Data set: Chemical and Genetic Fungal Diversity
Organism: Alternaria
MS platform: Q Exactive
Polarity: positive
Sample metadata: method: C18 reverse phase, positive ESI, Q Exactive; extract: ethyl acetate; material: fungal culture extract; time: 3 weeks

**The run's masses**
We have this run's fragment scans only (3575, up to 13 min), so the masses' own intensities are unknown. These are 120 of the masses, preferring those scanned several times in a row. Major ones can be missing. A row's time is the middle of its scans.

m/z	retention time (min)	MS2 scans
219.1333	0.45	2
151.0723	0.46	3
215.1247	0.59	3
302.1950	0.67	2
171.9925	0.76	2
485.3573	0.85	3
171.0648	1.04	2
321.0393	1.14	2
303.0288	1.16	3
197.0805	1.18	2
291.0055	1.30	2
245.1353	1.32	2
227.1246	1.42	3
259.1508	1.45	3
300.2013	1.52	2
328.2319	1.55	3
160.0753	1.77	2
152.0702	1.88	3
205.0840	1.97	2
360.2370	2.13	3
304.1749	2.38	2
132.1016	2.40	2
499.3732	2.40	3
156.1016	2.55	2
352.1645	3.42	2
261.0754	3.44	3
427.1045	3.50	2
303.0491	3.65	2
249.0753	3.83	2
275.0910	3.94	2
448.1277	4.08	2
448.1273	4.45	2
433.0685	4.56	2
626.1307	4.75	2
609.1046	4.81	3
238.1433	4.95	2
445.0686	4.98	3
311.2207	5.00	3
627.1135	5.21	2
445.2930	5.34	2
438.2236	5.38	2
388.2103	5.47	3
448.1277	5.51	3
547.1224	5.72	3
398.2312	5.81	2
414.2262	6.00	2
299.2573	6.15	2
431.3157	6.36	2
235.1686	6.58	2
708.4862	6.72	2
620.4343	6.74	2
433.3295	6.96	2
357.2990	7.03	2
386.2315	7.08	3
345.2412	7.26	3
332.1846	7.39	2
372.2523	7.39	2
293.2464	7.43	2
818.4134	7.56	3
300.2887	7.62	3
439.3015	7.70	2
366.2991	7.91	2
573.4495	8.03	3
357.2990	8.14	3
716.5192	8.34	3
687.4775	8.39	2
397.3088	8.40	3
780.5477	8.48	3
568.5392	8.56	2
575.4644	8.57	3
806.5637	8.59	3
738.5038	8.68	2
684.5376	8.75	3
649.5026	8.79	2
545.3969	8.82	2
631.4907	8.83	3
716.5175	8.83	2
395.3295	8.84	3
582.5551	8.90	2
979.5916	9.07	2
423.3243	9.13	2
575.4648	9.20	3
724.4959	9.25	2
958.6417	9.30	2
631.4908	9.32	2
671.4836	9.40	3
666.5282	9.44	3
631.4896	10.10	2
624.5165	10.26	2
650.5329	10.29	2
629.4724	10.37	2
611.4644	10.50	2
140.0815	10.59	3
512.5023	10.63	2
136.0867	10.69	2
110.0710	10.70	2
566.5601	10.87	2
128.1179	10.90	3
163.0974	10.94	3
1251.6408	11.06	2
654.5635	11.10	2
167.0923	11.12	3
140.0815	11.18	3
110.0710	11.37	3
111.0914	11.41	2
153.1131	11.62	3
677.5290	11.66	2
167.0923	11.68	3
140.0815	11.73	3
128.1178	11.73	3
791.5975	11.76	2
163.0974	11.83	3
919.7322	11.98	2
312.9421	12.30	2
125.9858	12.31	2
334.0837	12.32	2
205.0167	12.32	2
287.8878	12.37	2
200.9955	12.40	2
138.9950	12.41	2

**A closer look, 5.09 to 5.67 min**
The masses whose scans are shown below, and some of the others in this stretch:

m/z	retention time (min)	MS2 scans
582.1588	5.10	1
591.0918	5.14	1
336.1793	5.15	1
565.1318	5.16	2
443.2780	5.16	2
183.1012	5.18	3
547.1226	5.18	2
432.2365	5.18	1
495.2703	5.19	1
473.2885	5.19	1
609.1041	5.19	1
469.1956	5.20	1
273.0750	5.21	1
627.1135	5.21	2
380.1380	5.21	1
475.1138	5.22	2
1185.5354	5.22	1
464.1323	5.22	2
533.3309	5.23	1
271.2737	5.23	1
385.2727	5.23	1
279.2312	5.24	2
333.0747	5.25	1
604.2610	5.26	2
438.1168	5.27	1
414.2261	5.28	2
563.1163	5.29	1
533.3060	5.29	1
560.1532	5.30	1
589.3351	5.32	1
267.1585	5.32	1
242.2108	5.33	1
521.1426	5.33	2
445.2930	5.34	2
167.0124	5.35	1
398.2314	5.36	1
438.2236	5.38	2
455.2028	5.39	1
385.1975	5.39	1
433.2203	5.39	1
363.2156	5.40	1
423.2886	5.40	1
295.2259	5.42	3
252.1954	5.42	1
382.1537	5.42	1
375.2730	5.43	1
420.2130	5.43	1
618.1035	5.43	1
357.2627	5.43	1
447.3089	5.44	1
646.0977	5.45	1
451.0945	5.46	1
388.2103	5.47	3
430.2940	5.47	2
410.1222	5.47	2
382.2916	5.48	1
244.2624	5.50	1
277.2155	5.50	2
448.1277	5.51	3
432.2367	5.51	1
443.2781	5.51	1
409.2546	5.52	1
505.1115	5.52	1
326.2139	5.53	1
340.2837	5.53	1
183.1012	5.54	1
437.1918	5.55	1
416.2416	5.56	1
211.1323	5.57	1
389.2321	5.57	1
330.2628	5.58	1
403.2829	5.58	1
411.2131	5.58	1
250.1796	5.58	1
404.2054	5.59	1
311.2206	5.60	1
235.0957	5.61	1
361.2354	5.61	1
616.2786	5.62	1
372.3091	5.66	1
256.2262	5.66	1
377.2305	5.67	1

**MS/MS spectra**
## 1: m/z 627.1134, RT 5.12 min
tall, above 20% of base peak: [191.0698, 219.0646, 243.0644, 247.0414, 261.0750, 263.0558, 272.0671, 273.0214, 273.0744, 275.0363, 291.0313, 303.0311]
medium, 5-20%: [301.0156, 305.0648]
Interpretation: Ion formula probably C30H27O13S+. Another ion of the same compound would help confirm this.
Peak formulas, by exact mass:
  305.0648 C15H13O7+
  303.0311 C15H11O5S+
  301.0156 C15H9O5S+
  291.0313 C14H11O5S+
  275.0363 C14H11O4S+
  273.0744 C15H13O5+
  273.0214 C14H9O4S+
  272.0671 C15H12O5+•
  261.0750 C14H13O5+
  247.0414 C13H11O3S+
  243.0644 C14H11O4+
  219.0646 C12H11O4+
  191.0698 C11H11O3+

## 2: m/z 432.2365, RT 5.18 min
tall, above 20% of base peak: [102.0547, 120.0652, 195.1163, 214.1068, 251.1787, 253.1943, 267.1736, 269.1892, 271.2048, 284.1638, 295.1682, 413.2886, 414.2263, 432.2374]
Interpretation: Ion formula probably C24H34NO6+.
Peak formulas, by exact mass:
  432.2374 C24H34NO6+ (precursor)
  414.2263 C24H32NO5+
  295.1682 C20H23O2+
  284.1638 C18H22NO2+
  271.2048 C19H27O+
  269.1892 C19H25O+
  267.1736 C19H23O+
  253.1943 C19H25+
  251.1787 C19H23+
  214.1068 C10H16NO4+
  195.1163 C15H15+
  120.0652 C4H10NO3+
  102.0547 C4H8NO2+

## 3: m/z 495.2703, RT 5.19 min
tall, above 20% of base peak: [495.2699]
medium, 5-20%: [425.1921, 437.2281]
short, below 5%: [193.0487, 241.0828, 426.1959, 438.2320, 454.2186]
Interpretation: C28H40NaO6+; most likely C28H40O6 as [M+Na]+. No structure assigned.
Peak formulas, by exact mass:
  495.2699 C28H40NaO6+ (precursor)
  437.2281 C25H34NaO5+
  425.1921 C23H30NaO6+
  241.0828 C13H14NaO3+

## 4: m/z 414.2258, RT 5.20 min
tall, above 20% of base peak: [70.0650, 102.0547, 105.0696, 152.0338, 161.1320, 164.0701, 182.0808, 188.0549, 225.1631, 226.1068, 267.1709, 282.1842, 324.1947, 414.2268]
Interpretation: C24H32NO5+; most likely C24H31NO5 as [M+H]+. No structure assigned. A better scan would help confirm this.
Peak formulas, by exact mass:
  414.2268 C24H32NO5+ (precursor)
  324.1947 C21H26NO2+
  282.1842 C19H24NO+
  226.1068 C11H16NO4+
  225.1631 C17H21+
  188.0549 C7H10NO5+
  182.0808 C9H12NO3+
  164.0701 C9H10NO2+
  161.1320 C12H17+
  152.0338 C7H6NO3+
  105.0696 C8H9+
  102.0547 C4H8NO2+
  70.0650 C4H8N+

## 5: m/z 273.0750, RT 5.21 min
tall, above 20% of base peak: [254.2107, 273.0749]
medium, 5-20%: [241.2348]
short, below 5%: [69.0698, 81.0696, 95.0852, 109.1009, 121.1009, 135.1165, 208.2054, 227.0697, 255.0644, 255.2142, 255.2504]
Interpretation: Ion formula probably C15H13O5+. May be an in-source fragment.

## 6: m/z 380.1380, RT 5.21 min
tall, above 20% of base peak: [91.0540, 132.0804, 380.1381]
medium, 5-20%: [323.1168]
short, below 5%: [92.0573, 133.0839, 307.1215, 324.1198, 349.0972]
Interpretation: [M+H]+ of C24H17N3O2, probably Benzomalvin B, CN1C(=O)c2ccccc2-n2c(nc3ccccc3c2=O)C1=Cc1ccccc1. Likely class: Pyrimidodiazepines.
Peak formulas, by exact mass:
  380.1381 C24H18N3O2+ (precursor)
  323.1168 C22H15N2O+
  132.0804 C9H10N+
  91.0540 C7H7+ benzyl/tropylium
Possible structures for C24H17N3O2 [M+H]+ (probability):
  Benzomalvin B, CN1C(=O)c2ccccc2-n2c(nc3ccccc3c2=O)C1=Cc1ccccc1 (73%)
  none of these (27%)

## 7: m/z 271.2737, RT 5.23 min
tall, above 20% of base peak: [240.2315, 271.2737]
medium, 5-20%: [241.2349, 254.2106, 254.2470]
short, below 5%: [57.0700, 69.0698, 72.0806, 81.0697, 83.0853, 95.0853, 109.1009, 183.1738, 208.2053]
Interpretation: Tentatively N-[3-(methylamino)propyl]dodecanamide, CCCCCCCCCCCC(=O)NCCCNC or a related isomer (C16H34N2O, [M+H]+).
Peak formulas, by exact mass:
  271.2737 C16H35N2O+ (precursor)
  254.2470 C16H32NO+
  240.2315 C15H30NO+

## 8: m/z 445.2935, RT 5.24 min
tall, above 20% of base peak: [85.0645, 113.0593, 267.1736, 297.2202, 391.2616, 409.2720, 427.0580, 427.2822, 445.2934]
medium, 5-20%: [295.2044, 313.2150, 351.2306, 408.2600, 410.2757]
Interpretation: The ion is C27H41O5+.
Peak formulas, by exact mass:
  445.2934 C27H41O5+ (precursor)
  427.2822 C27H39O4+
  409.2720 C27H37O3+
  391.2616 C27H35O2+
  351.2306 C24H31O2+
  313.2150 C21H29O2+
  297.2202 C21H29O+
  295.2044 C21H27O+
  267.1736 C19H23O+
  113.0593 C6H9O2+
  85.0645 C5H9O+

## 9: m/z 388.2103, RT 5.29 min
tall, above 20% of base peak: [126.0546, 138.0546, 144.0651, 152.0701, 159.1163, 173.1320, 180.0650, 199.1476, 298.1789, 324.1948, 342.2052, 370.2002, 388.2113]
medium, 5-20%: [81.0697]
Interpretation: The ion is C22H30NO5+.
Peak formulas, by exact mass:
  388.2113 C22H30NO5+ (precursor)
  370.2002 C22H28NO4+
  342.2052 C21H28NO3+
  324.1948 C21H26NO2+
  298.1789 C19H24NO2+
  199.1476 C15H19+
  180.0650 C9H10NO3+
  173.1320 C13H17+
  159.1163 C12H15+
  152.0701 C8H10NO2+
  144.0651 C6H10NO3+
  138.0546 C7H8NO2+
  126.0546 C6H8NO2+
  81.0697 C6H9+

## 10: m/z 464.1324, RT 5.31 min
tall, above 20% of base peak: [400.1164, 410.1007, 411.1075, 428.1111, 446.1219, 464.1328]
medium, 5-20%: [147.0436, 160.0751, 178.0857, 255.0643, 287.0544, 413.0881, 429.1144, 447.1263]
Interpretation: The ion is C25H22NO8+.
Peak formulas, by exact mass:
  464.1328 C25H22NO8+ (precursor)
  446.1219 C25H20NO7+
  428.1111 C25H18NO6+
  411.1075 C22H19O8+
  410.1007 C25H16NO5+
  400.1164 C24H18NO5+
  287.0544 C15H11O6+
  255.0643 C15H11O4+
  178.0857 C10H12NO2+
  160.0751 C10H10NO+
  147.0436 C9H7O2+

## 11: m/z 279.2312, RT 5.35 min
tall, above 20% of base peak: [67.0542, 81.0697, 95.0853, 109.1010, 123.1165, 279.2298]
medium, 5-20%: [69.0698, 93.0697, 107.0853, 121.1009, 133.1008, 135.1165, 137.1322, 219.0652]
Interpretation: The ion is C18H31O2+. Likely class: Fatty Acyls.
Peak formulas, by exact mass:
  279.2298 C18H31O2+ (precursor)
  137.1322 C10H17+
  135.1165 C10H15+
  133.1008 C10H13+
  123.1165 C9H15+
  109.1010 C8H13+
  107.0853 C8H11+
  95.0853 C7H11+
  93.0697 C7H9+
  81.0697 C6H9+
  69.0698 C5H9+
  67.0542 C5H7+

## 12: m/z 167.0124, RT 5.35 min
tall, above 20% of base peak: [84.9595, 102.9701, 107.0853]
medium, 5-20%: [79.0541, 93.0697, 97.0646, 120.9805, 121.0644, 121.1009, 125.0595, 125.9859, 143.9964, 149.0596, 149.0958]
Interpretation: Probably not a sample metabolite as such: calcium adduct ion, CaC5H7N2O2+.

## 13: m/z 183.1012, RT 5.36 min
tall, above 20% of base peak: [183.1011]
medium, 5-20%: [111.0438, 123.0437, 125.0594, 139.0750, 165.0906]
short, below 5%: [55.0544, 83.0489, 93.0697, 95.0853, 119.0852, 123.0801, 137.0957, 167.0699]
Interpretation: C10H15O3+; most likely C10H14O3 as [M+H]+. No structure assigned.
Peak formulas, by exact mass:
  183.1011 C10H15O3+ (precursor)
  167.0699 C9H11O3+
  165.0906 C10H13O2+
  139.0750 C8H11O2+
  137.0957 C9H13O+
  125.0594 C7H9O2+
  123.0801 C8H11O+
  123.0437 C7H7O2+
  119.0852 C9H11+
  111.0438 C6H7O2+
  95.0853 C7H11+
  93.0697 C7H9+
  83.0489 C5H7O+
  55.0544 C4H7+

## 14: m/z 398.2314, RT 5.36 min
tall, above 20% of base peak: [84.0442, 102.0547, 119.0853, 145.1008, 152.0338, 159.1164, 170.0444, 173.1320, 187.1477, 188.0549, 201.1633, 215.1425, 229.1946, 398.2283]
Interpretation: C24H32NO4+; most likely C24H31NO4 as [M+H]+. No structure assigned.
Peak formulas, by exact mass:
  398.2283 C24H32NO4+ (precursor)
  229.1946 C17H25+
  215.1425 C15H19O+
  201.1633 C15H21+
  187.1477 C14H19+
  173.1320 C13H17+
  170.0444 C7H8NO4+
  159.1164 C12H15+
  152.0338 C7H6NO3+
  145.1008 C11H13+
  119.0853 C9H11+
  102.0547 C4H8NO2+
  84.0442 C4H6NO+

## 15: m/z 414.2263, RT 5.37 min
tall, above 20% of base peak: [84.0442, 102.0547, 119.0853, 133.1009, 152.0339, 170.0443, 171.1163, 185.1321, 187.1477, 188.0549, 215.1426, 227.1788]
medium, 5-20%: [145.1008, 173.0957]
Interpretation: The ion is C24H32NO5+.
Peak formulas, by exact mass:
  227.1788 C17H23+
  215.1426 C15H19O+
  188.0549 C7H10NO5+
  187.1477 C14H19+
  185.1321 C14H17+
  173.0957 C12H13O+
  171.1163 C13H15+
  170.0443 C7H8NO4+
  152.0339 C7H6NO3+
  145.1008 C11H13+
  133.1009 C10H13+
  119.0853 C9H11+
  102.0547 C4H8NO2+
  84.0442 C4H6NO+

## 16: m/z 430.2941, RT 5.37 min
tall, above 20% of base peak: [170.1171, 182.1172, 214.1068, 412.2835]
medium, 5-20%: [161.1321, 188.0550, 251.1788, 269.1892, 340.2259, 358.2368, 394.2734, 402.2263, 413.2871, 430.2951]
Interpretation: C26H39NO4, [M+H]+: CCC(C)c1c(O)c(C(=O)C2C3C(C)CC(C)CC3C=CC2C2(C)OC2C)c(O)n1C or an isomer (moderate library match).
Peak formulas, by exact mass:
  430.2951 C26H40NO4+ (precursor)
  412.2835 C26H38NO3+
  394.2734 C26H36NO2+
  358.2368 C22H32NO3+
  340.2259 C22H30NO2+
  214.1068 C10H16NO4+
  182.1172 C10H16NO2+
  170.1171 C9H16NO2+
  161.1321 C12H17+

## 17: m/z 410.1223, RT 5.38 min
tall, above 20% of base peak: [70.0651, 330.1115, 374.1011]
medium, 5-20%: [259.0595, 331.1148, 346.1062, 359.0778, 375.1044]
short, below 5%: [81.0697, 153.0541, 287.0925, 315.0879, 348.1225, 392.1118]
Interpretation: Ion C22H20NO7+; neutral C22H19NO7, RDBE 14; structure open.
Peak formulas, by exact mass:
  374.1011 C22H16NO5+
  346.1062 C21H16NO4+
  330.1115 C21H16NO3+
  259.0595 C14H11O5+
  70.0651 C4H8N+

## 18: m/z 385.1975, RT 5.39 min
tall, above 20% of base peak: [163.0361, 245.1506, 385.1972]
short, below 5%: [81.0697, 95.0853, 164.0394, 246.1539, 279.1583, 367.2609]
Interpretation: C21H30NaO5+; most likely C21H30O5 as [M+Na]+. No structure assigned.
Peak formulas, by exact mass:
  385.1972 C21H30NaO5+ (precursor)
  245.1506 C14H22NaO2+
  163.0361 C7H8NaO3+
Possible structures for C21H30O5 [M+Na]+ (probability):
  Talarolutin A, CC1CC(=O)C2=C(O1)OC1(C)CCC3C(C)(C)C(O)CC(=O)C3(C)C1C2 (6%)
  CC1CC(=O)C2=C(O1)OC1(C)CCC3(O)C(C)(C)CCC(=O)C3(C)C1C2 (4%)
  none of these (90%)

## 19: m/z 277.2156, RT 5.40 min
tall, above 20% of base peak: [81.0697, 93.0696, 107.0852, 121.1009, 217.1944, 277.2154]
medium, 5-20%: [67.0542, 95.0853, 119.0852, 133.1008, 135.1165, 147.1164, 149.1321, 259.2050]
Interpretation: The ion is C18H29O2+. Likely class: Fatty Acyls.
Peak formulas, by exact mass:
  277.2154 C18H29O2+ (precursor)
  259.2050 C18H27O+
  217.1944 C16H25+
  149.1321 C11H17+
  147.1164 C11H15+
  135.1165 C10H15+
  133.1008 C10H13+
  119.0852 C9H11+
  107.0852 C8H11+
  95.0853 C7H11+
  93.0696 C7H9+
  81.0697 C6H9+
  67.0542 C5H7+

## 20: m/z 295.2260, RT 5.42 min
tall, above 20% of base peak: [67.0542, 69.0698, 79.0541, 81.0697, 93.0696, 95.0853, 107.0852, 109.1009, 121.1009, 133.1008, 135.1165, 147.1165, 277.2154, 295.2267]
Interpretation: The ion is C18H31O3+.
Peak formulas, by exact mass:
  295.2267 C18H31O3+ (precursor)
  277.2154 C18H29O2+
  147.1165 C11H15+
  135.1165 C10H15+
  133.1008 C10H13+
  109.1009 C8H13+
  107.0852 C8H11+
  95.0853 C7H11+
  93.0696 C7H9+
  81.0697 C6H9+
  79.0541 C6H7+
  69.0698 C5H9+
  67.0542 C5H7+

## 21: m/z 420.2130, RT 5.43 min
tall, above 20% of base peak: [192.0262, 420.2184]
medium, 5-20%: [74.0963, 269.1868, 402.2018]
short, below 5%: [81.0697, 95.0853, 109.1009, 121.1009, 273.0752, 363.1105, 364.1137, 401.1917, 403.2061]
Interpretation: Appears at about the same time as scan 14, and the two masses fit one molecule, C24H31NO4, as [M+H]+ there and [M+Na]+ here. From this scan alone: Precursor loses H2O to 402.2018. Ranked ion formulas (unconfirmed): C19H35NO7P+, score 0.74; C24H31NNaO4+, score 0.10. Top candidate: [M+H]+ of C19H34NO7P. Assuming C19H35NO7P+: assigned ions: 402.2018 C19H33NO6P+, 269.1868 C12H30O4P+, 192.0262 C2H11NO7P+, 109.1009 C8H13+, 95.0853 C7H11+, 81.0697 C6H9+, 74.0963 C4H12N+. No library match.

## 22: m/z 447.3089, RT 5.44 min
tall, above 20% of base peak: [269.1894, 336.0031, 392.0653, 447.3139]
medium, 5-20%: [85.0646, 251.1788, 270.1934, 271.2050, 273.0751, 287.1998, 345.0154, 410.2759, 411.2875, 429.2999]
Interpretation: Ion formula probably C27H43O5+. A better scan would help confirm this. Much of the strong signal is not assigned to this ion.

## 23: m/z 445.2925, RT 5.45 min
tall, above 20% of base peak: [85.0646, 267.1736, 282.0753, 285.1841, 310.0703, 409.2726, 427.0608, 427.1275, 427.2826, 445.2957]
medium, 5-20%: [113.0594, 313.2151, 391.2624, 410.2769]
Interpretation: C27H41O5+; most likely C27H40O5 as [M+H]+. No structure assigned. Likely class: Steroids and steroid derivatives.
Peak formulas, by exact mass:
  445.2957 C27H41O5+ (precursor)
  427.2826 C27H39O4+
  409.2726 C27H37O3+
  391.2624 C27H35O2+
  313.2151 C21H29O2+
  285.1841 C19H25O2+
  267.1736 C19H23O+
  113.0594 C6H9O2+
  85.0646 C5H9O+

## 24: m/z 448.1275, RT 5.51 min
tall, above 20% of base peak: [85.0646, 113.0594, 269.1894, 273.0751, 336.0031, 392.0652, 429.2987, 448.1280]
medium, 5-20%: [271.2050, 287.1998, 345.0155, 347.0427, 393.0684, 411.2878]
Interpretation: Precursor loses C4H8 to 392.0652. By mass alone: 113.0594 C6H9O2+, 85.0646 C5H9O+. Ranked ion formulas (unconfirmed): C18H28NO8P2+, score 0.32. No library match.

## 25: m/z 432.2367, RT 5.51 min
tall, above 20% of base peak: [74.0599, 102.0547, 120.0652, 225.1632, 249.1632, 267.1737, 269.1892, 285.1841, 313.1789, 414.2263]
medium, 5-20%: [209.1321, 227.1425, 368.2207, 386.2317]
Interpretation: The ion is C24H34NO6+.
Peak formulas, by exact mass:
  414.2263 C24H32NO5+
  386.2317 C23H32NO4+
  368.2207 C23H30NO3+
  313.1789 C20H25O3+
  285.1841 C19H25O2+
  269.1892 C19H25O+
  267.1737 C19H23O+
  249.1632 C19H21+
  227.1425 C16H19O+
  225.1632 C17H21+
  209.1321 C16H17+
  120.0652 C4H10NO3+
  102.0547 C4H8NO2+
  74.0599 C3H8NO+

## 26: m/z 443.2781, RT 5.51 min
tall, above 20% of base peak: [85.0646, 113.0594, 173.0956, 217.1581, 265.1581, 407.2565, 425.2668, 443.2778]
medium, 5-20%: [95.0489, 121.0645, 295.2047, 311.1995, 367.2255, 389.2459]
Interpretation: The ion is C27H39O5+.
Peak formulas, by exact mass:
  443.2778 C27H39O5+ (precursor)
  425.2668 C27H37O4+
  407.2565 C27H35O3+
  389.2459 C27H33O2+
  367.2255 C24H31O3+
  311.1995 C21H27O2+
  295.2047 C21H27O+
  265.1581 C19H21O+
  217.1581 C15H21O+
  173.0956 C12H13O+
  121.0645 C8H9O+
  113.0594 C6H9O2+
  95.0489 C6H7O+
  85.0646 C5H9O+

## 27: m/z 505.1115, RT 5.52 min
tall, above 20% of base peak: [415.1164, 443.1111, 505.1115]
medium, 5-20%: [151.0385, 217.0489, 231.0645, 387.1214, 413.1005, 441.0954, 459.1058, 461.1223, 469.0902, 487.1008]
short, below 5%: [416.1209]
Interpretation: The ion is C27H21O10+.
Peak formulas, by exact mass:
  505.1115 C27H21O10+ (precursor)
  487.1008 C27H19O9+
  469.0902 C27H17O8+
  461.1223 C26H21O8+
  459.1058 C26H19O8+
  443.1111 C26H19O7+
  441.0954 C26H17O7+
  415.1164 C25H19O6+
  413.1005 C25H17O6+
  387.1214 C24H19O5+
  231.0645 C13H11O4+
  217.0489 C12H9O4+
  151.0385 C8H7O3+

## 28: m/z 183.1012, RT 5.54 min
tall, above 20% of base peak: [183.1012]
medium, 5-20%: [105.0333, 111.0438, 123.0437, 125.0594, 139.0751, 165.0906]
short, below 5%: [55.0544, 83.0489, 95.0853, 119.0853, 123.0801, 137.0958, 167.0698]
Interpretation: The ion is C10H15O3+.
Peak formulas, by exact mass:
  183.1012 C10H15O3+ (precursor)
  167.0698 C9H11O3+
  165.0906 C10H13O2+
  139.0751 C8H11O2+
  137.0958 C9H13O+
  125.0594 C7H9O2+
  123.0801 C8H11O+
  123.0437 C7H7O2+
  119.0853 C9H11+
  111.0438 C6H7O2+
  105.0333 C7H5O+
  95.0853 C7H11+
  83.0489 C5H7O+
  55.0544 C4H7+

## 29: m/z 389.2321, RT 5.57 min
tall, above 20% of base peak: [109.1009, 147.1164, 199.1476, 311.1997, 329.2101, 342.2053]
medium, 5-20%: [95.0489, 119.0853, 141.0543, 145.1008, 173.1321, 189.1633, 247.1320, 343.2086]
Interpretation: C23H33O5+; most likely C23H32O5 as [M+H]+. No structure assigned. Likely class: Prenol lipids.
Peak formulas, by exact mass:
  329.2101 C21H29O3+
  311.1997 C21H27O2+
  247.1320 C15H19O3+
  199.1476 C15H19+
  189.1633 C14H21+
  173.1321 C13H17+
  147.1164 C11H15+
  145.1008 C11H13+
  141.0543 C7H9O3+
  119.0853 C9H11+
  109.1009 C8H13+
  95.0489 C6H7O+

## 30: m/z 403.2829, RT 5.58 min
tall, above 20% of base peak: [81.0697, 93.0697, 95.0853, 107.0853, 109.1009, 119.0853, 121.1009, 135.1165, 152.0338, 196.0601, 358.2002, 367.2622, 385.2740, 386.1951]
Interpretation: The ion is C25H39O4+.
Peak formulas, by exact mass:
  385.2740 C25H37O3+
  367.2622 C25H35O2+
  135.1165 C10H15+
  119.0853 C9H11+
  109.1009 C8H13+
  107.0853 C8H11+
  95.0853 C7H11+
  93.0697 C7H9+
  81.0697 C6H9+

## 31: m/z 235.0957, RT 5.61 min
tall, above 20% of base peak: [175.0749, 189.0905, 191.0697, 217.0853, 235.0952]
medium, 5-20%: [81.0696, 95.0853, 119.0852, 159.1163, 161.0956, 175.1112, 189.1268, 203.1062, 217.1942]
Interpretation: The ion is C13H15O4+.
Peak formulas, by exact mass:
  235.0952 C13H15O4+ (precursor)
  217.0853 C13H13O3+
  191.0697 C11H11O3+
  189.0905 C12H13O2+
  175.0749 C11H11O2+
  161.0956 C11H13O+
  119.0852 C9H11+
  95.0853 C7H11+
  81.0696 C6H9+

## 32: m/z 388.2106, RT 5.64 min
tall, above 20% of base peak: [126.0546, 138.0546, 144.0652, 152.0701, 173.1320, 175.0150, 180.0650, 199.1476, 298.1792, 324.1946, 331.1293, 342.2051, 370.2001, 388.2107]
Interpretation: C22H30NO5+; most likely C22H29NO5 as [M+H]+. No structure assigned.
Peak formulas, by exact mass:
  388.2107 C22H30NO5+ (precursor)
  370.2001 C22H28NO4+
  342.2051 C21H28NO3+
  324.1946 C21H26NO2+
  298.1792 C19H24NO2+
  199.1476 C15H19+
  180.0650 C9H10NO3+
  173.1320 C13H17+
  152.0701 C8H10NO2+
  144.0652 C6H10NO3+
  138.0546 C7H8NO2+
  126.0546 C6H8NO2+

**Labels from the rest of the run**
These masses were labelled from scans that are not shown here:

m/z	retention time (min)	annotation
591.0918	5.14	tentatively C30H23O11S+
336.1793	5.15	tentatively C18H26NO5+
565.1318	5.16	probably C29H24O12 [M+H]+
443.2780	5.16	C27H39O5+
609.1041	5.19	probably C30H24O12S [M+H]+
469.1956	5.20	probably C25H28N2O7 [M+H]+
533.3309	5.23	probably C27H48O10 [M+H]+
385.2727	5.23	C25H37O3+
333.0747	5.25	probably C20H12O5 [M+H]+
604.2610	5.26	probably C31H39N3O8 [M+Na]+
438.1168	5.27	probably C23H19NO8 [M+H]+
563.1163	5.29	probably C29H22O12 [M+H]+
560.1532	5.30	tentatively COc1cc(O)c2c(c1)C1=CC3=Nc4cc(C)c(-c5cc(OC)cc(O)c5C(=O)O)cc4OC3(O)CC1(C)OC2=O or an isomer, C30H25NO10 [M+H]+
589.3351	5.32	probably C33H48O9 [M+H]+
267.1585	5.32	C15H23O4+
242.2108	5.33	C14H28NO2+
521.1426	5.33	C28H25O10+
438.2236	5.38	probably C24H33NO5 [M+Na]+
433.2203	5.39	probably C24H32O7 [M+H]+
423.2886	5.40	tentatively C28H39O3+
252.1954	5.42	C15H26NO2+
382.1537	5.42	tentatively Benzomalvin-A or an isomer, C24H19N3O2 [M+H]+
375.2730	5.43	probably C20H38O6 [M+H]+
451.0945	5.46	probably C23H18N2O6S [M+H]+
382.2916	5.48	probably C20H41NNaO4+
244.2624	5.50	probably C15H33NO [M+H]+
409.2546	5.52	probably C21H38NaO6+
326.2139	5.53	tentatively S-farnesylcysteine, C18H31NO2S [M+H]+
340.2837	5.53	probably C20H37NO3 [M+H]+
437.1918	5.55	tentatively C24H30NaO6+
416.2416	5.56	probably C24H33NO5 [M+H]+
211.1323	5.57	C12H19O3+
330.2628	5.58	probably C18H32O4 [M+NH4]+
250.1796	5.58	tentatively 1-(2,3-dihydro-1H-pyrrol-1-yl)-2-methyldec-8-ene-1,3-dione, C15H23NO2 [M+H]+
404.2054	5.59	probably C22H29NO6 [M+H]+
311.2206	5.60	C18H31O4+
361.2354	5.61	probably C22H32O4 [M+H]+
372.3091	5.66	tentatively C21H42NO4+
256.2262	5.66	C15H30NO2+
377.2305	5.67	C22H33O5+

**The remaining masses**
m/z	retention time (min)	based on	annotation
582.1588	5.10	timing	probably [M+NH4]+ of the molecule that gives 565.1318 (C29H24O12)
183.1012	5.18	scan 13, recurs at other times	probably C10H14O3 [M+H]+ (perhaps background, or a peak's tail)
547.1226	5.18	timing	probably [M+H-H2O]+ of the molecule that gives 565.1318 (C29H24O12)
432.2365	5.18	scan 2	tentatively C24H34NO6+
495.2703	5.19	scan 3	probably C28H40O6 [M+Na]+
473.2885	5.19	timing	probably [M+H]+ of the molecule that gives 495.2703 (C28H40O6)
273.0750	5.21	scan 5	tentatively C15H13O5+
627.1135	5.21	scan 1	tentatively C30H27O13S+
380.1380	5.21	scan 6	likely Benzomalvin B, C24H17N3O2 [M+H]+
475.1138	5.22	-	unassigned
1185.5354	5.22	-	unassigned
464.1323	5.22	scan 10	C25H22NO8+
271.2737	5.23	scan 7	tentatively N-[3-(methylamino)propyl]dodecanamide or an isomer, C16H34N2O [M+H]+, usually a lab contaminant
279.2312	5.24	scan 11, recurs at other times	C18H31O2+ (perhaps background, or a peak's tail)
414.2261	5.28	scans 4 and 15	probably C24H31NO5 [M+H]+
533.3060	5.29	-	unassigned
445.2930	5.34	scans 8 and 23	probably C27H40O5 [M+H]+
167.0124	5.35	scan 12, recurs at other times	probably a calcium adduct ion (perhaps background, or a peak's tail)
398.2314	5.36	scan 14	probably C24H31NO4 [M+H]+
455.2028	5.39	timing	probably [M+Na]+ of the molecule that gives 433.2203 (C24H32O7)
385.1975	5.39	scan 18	probably C21H30O5 [M+Na]+
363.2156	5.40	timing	probably [M+H]+ of the molecule that gives 385.1975 (C21H30O5)
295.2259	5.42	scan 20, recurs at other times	C18H31O3+ (perhaps background, or a peak's tail)
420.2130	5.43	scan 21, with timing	probably [M+Na]+ of the molecule that gives 398.2314 (C24H31NO4)
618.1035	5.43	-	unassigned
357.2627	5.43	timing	probably [M+H-H2O]+ of the molecule that gives 375.2730 (C20H38O6)
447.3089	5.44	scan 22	tentatively C27H43O5+ (the spectrum may be mixed)
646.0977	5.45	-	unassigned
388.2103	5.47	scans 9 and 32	probably C22H29NO5 [M+H]+
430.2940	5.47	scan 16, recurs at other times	tentatively CCC(C)c1c(O)c(C(=O)C2C3C(C)CC(C)CC3C=CC2C2(C)OC2C)c(O)n1C or an isomer, C26H39NO4 [M+H]+ (perhaps background, or a peak's tail)
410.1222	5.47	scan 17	C22H20NO7+
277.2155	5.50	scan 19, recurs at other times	C18H29O2+ (perhaps background, or a peak's tail)
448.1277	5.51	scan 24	unassigned
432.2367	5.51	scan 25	C24H34NO6+
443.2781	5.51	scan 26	C27H39O5+
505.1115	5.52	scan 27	C27H21O10+
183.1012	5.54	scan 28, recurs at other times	C10H15O3+ (perhaps background, or a peak's tail)
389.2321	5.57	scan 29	probably C23H32O5 [M+H]+
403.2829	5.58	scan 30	C25H39O4+
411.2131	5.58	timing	probably [M+Na]+ of the molecule that gives 389.2321 (C23H32O5)
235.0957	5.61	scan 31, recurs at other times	C13H15O4+ (perhaps background, or a peak's tail)
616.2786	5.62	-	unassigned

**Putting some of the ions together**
- At 5.16 min, 3 masses probably come from one molecule, C29H24O12: 565.1318 [M+H]+, 582.1588 [M+NH4]+ and 547.1226 [M+H-H2O]+.
- At 5.19 min, 2 masses probably come from one molecule, C28H40O6: 495.2703 [M+Na]+ and 473.2885 [M+H]+.
- At 5.36 min, 2 masses probably come from one molecule, C24H31NO4: 398.2314 [M+H]+ and 420.2130 [M+Na]+.
- At 5.39 min, 2 masses probably come from one molecule, C21H30O5: 385.1975 [M+Na]+ and 363.2156 [M+H]+.
- At 5.39 min, 2 masses probably come from one molecule, C24H32O7: 433.2203 [M+H]+ and 455.2028 [M+Na]+.
- At 5.43 min, 2 masses probably come from one molecule, C20H38O6: 375.2730 [M+H]+ and 357.2627 [M+H-H2O]+.
- At 5.57 min, 2 masses probably come from one molecule, C23H32O5: 389.2321 [M+H]+ and 411.2131 [M+Na]+.